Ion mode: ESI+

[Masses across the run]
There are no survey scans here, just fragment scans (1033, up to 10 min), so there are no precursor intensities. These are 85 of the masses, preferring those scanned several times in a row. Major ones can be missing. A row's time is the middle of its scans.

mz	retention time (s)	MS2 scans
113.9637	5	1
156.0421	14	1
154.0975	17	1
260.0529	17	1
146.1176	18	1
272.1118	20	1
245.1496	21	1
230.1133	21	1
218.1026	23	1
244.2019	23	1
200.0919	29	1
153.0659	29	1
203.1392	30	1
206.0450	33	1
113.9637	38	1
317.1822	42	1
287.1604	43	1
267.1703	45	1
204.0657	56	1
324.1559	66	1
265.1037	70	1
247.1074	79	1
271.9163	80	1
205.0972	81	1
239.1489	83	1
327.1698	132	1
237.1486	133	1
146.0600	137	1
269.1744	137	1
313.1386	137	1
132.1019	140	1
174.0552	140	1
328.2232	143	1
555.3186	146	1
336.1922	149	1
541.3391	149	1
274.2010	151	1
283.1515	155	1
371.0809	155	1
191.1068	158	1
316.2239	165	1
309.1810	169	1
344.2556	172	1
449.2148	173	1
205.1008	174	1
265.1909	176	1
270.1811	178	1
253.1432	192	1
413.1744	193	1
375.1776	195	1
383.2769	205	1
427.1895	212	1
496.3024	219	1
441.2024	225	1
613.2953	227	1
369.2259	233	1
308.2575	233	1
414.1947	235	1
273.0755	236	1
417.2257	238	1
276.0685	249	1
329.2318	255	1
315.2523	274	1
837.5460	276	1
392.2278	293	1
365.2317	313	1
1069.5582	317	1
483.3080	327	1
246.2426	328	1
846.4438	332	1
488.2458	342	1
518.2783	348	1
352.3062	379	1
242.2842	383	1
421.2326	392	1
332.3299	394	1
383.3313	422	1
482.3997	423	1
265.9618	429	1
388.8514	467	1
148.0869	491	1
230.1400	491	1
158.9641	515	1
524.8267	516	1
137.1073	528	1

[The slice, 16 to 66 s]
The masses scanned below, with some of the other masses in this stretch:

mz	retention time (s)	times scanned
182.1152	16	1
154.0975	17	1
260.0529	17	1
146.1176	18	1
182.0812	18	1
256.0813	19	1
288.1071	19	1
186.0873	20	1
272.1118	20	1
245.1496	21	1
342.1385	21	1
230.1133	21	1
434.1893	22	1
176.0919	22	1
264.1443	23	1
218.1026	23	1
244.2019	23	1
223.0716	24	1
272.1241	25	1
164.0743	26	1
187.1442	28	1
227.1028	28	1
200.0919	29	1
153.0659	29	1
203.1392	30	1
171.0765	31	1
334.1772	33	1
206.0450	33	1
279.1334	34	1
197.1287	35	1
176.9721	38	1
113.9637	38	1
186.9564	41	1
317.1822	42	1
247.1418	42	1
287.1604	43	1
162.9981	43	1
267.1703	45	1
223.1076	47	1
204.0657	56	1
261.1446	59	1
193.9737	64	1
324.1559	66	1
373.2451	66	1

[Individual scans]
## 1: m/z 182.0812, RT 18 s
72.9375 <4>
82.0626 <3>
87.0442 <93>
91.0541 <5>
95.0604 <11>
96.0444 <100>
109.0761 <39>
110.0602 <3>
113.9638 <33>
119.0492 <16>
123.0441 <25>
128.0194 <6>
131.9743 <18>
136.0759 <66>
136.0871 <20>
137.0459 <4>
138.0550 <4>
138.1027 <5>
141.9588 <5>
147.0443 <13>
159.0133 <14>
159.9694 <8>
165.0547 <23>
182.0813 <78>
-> Composition C9H12NO3+; not identified further. Confidence 1.00.
Possible structures for C9H11NO3 [M+H]+ (probability):
4-(4-oxo-1-pyridinyl)butanoic acid, O=C(O)CCCn1ccc(=O)cc1: 0.06
4-(2-oxo-1-pyridinyl)butanoic acid, O=C(O)CCCn1ccccc1=O: 0.04
O=C([O-])CCC[n+]1cccc(O)c1 (in silico): 0.04
none of these: 0.86

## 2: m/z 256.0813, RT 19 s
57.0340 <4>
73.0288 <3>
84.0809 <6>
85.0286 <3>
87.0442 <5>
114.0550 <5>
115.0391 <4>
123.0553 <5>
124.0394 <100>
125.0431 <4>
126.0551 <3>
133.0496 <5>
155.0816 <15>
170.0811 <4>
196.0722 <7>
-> Assigned product ions: 133.0496 C5H9O4+, 124.0394 C6H6NO2+, 114.0550 C5H8NO2+, 84.0809 C5H10N+. Composition C11H14NO6+; not identified further. Confidence 0.99.

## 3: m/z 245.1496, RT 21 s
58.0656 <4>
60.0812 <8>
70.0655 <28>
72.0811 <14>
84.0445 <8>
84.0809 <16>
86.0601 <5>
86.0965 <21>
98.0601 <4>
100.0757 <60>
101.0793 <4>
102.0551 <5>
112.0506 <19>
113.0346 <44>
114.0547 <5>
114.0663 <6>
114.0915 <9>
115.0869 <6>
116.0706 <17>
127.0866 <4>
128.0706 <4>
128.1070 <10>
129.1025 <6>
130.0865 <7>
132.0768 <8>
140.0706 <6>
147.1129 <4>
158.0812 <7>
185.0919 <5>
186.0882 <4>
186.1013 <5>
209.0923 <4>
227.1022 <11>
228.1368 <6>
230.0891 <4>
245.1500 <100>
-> Composition C11H21N2O4+; not identified further. Confidence 0.98. Likely class: Carboxylic acids and derivatives.

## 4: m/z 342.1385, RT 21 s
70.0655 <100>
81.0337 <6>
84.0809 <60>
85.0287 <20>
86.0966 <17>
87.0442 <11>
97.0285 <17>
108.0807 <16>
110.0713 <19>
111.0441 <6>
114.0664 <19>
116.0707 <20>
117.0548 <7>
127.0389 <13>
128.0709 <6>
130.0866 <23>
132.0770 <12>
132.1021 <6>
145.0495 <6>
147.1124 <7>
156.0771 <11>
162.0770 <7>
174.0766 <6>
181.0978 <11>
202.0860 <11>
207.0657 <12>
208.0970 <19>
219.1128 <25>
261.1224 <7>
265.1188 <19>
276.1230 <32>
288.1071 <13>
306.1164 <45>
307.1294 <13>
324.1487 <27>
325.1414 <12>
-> Neutral losses: 3 H2O to 288.1071. Fragments with one fitting formula: 130.0866 C6H12NO2+, 116.0707 C5H10NO2+, 85.0287 C4H5O2+, 84.0809 C5H10N+, 70.0655 C4H8N+.

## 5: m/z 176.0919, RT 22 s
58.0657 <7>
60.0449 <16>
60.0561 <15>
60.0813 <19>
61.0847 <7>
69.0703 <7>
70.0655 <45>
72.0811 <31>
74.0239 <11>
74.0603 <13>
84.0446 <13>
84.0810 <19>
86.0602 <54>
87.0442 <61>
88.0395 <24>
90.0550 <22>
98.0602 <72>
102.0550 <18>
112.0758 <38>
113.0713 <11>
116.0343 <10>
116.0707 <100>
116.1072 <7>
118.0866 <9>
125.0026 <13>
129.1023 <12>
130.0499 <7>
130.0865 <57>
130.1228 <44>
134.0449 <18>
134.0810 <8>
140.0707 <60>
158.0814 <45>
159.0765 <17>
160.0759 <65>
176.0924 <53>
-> Neutral losses: H2O to 158.0814, 2 H2O to 140.0707, CH2O2 to 130.0865, C2H4O2 to 116.0707. C7H14NO4+; most likely C7H13NO4 as [M+H]+. No structure assigned. Confidence 0.90. Likely class: Carboxylic acids and derivatives. A better scan would help confirm this.

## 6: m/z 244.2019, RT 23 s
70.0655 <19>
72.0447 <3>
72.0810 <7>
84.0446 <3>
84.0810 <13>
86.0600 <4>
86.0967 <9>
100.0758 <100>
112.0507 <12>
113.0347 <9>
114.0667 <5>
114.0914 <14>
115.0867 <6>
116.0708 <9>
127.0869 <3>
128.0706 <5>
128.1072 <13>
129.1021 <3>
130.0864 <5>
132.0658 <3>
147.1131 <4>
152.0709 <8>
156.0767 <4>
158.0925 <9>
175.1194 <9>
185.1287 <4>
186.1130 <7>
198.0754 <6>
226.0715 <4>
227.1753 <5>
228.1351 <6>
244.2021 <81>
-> Assigned product ions: 114.0914 C6H12NO+, 100.0758 C5H10NO+, 70.0655 C4H8N+. C12H26N3O2+; most likely C12H25N3O2 as [M+H]+. No structure assigned. Confidence 0.92.
Possible structures for C12H25N3O2 [M+H]+ (probability):
CCC(=O)NCCCCNCCCNC(C)=O (in silico): 0.06
CC(=O)NCCCCCNCCCNC(C)=O (in silico): 0.06
none of these: 0.88

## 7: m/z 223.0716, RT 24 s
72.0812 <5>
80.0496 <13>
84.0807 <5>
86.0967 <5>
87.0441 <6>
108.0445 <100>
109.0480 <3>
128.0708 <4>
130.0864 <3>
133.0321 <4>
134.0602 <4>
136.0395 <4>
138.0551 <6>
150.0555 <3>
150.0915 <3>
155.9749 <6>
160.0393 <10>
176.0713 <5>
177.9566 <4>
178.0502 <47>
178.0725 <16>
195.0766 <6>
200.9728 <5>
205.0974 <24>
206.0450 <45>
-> C10H11N2O4+; most likely C10H10N2O4 as [M+H]+. No structure assigned. Confidence 0.70.

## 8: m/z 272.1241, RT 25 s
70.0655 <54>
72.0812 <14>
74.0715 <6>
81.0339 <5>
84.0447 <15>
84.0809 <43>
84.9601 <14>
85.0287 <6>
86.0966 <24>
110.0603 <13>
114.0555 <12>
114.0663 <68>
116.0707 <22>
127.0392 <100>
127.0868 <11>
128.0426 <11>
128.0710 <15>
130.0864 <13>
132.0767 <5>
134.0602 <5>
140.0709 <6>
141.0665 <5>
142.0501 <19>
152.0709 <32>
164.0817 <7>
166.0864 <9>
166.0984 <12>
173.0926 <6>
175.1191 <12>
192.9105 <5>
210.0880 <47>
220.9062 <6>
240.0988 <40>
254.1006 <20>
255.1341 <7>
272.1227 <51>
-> Neutral losses: CH4O to 240.0988. Fragments with one fitting formula: 152.0709 C8H10NO2+, 127.0392 C6H7O3+, 114.0663 C4H8N3O+, 84.0809 C5H10N+, 70.0655 C4H8N+. Ranked ion formulas (unconfirmed): C11H18N3O5+, score 0.89. If right, neutral C11H17N3O5, [M+H]+.

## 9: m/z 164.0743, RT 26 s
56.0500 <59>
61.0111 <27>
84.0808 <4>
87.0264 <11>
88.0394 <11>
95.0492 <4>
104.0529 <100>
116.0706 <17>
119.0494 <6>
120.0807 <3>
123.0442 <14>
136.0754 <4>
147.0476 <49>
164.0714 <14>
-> C6H13NO2S, seen as [M+H]+. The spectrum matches Methionine methyl ester, COC(=O)C(N)CCSC (MSI level 2). (Carboxylic acids and derivatives)

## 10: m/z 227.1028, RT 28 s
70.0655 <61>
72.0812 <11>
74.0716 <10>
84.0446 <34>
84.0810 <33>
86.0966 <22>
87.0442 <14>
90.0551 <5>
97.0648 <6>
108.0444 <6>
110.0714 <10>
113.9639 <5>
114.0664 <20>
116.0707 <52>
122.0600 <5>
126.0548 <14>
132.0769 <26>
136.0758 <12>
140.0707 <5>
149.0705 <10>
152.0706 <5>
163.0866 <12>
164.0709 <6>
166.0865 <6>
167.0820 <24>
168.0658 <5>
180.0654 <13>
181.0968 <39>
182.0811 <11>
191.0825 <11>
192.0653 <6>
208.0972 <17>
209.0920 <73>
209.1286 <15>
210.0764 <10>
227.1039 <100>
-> Composition C10H15N2O4+; not identified further. Confidence 1.00.

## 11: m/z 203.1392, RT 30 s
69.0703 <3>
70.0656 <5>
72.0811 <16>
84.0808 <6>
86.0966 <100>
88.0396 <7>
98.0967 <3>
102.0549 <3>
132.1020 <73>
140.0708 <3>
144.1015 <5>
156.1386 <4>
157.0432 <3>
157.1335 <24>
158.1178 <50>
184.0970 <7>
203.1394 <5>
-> Peaks explained: 132.1020 C6H14NO2+, 86.0966 C5H12N+. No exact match. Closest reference: Gly-Ile, CCC(C)C(NC(=O)CN)C(=O)O ([M+H]+ 189.1234), shifted by +14.0157 (+CH2). 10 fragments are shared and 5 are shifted. So [M+H]+ of C9H18N2O3. Treat the relationship as a lead only.

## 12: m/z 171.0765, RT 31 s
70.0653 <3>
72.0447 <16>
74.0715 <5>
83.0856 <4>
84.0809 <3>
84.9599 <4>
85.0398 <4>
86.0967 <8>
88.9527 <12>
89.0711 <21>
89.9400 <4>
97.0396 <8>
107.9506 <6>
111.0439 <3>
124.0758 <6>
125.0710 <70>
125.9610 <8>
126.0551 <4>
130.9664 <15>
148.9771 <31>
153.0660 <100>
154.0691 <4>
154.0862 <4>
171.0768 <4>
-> C7H11N2O3+; most likely C7H10N2O3 as [M+H]+. No structure assigned. Confidence 0.92.
Possible structures for C7H10N2O3 [M+H]+ (probability):
4-(2-oxo-1H-imidazol-3-yl)butanoic acid, O=C(O)CCCn1cc[nH]c1=O: 0.22
none of these: 0.78

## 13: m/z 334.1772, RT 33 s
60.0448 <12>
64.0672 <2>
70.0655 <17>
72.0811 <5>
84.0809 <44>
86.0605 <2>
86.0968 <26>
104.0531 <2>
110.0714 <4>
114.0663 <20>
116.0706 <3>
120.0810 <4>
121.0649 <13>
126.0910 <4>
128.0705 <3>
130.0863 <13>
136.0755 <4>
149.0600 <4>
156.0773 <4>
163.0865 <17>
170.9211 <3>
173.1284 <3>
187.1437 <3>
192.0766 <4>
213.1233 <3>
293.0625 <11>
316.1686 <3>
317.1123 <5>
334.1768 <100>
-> Ranked ion formulas (unconfirmed): C17H24N3O4+, score 0.50. If right, neutral C17H23N3O4, [M+H]+. Under C17H24N3O4+: peaks explained: 163.0865 C9H11N2O+, 130.0863 C6H12NO2+, 114.0663 C4H8N3O+, 86.0968 C5H12N+, 84.0809 C5H10N+, 70.0655 C4H8N+.

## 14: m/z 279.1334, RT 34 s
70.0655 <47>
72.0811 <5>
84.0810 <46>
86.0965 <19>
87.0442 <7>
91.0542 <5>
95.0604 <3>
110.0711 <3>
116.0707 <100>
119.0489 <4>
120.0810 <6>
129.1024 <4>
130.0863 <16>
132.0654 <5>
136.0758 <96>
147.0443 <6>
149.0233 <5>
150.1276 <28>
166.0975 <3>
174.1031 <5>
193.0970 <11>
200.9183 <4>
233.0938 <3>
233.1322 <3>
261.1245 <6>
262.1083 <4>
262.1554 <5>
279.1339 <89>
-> C14H19N2O4+; most likely C14H18N2O4 as [M+H]+. No structure assigned. Confidence 0.93. Likely class: Carboxylic acids and derivatives.
Possible structures for C14H18N2O4 [M+H]+ (probability):
tyrosyl-proline, NC(Cc1ccc(O)cc1)C(=O)N1CCCC1C(=O)O: 0.10
none of these: 0.90

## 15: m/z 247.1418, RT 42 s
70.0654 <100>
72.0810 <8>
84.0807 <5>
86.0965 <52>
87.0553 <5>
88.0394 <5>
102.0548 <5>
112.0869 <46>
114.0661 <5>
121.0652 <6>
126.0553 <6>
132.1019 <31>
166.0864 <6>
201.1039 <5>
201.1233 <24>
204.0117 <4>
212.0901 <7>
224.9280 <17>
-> Best ion formula, uncertain: C12H20N2NaO2+. This ion alone may not settle the call. Confidence 0.64.

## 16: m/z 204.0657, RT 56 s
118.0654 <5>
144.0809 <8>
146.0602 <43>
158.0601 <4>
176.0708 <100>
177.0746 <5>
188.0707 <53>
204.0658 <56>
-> Composition C11H10NO3+; not identified further. This ion alone may not settle the call. Confidence 0.92.

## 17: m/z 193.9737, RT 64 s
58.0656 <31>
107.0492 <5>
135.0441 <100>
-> Likely inorganic or metal-containing ion. A better scan would help confirm this. Confidence 0.78.

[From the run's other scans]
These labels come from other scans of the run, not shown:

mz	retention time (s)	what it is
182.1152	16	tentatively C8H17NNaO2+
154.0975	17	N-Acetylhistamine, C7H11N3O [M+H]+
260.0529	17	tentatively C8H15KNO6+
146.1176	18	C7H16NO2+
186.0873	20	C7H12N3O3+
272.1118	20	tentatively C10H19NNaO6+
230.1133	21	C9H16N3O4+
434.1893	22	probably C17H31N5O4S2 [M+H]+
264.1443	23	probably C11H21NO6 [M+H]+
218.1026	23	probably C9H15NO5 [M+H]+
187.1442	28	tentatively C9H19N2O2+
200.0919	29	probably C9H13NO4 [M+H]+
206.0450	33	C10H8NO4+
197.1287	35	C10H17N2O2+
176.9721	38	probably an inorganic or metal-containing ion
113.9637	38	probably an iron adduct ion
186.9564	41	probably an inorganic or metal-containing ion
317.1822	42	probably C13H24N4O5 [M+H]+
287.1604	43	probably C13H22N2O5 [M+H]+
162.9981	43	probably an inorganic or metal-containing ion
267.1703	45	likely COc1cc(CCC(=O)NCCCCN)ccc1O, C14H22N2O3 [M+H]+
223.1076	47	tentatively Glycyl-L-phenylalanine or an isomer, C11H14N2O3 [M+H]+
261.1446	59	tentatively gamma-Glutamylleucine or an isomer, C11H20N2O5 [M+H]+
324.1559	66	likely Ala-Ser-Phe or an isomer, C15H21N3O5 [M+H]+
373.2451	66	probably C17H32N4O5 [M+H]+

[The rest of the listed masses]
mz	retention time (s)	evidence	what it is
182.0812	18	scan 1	C9H12NO3+
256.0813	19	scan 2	C11H14NO6+
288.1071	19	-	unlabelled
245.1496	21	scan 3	C11H21N2O4+
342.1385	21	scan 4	unlabelled
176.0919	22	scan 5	probably C7H13NO4 [M+H]+
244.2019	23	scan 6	probably C12H25N3O2 [M+H]+
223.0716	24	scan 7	probably C10H10N2O4 [M+H]+
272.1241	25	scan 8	unlabelled
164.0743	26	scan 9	putatively Methionine methyl ester, C6H13NO2S [M+H]+
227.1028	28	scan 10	C10H15N2O4+
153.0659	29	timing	probably [M+H-H2O]+ of the molecule that gives 171.0765 (C7H10N2O3)
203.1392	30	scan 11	probably C9H18N2O3 [M+H]+
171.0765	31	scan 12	probably C7H10N2O3 [M+H]+
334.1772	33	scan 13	unlabelled
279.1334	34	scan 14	probably C14H18N2O4 [M+H]+
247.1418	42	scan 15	tentatively C12H20N2NaO2+
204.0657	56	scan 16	probably C11H10NO3+
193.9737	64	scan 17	probably an inorganic or metal-containing ion

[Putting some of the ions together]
- At 31 s, 2 masses probably come from one molecule, C7H10N2O3: 171.0765 [M+H]+ and 153.0659 [M+H-H2O]+.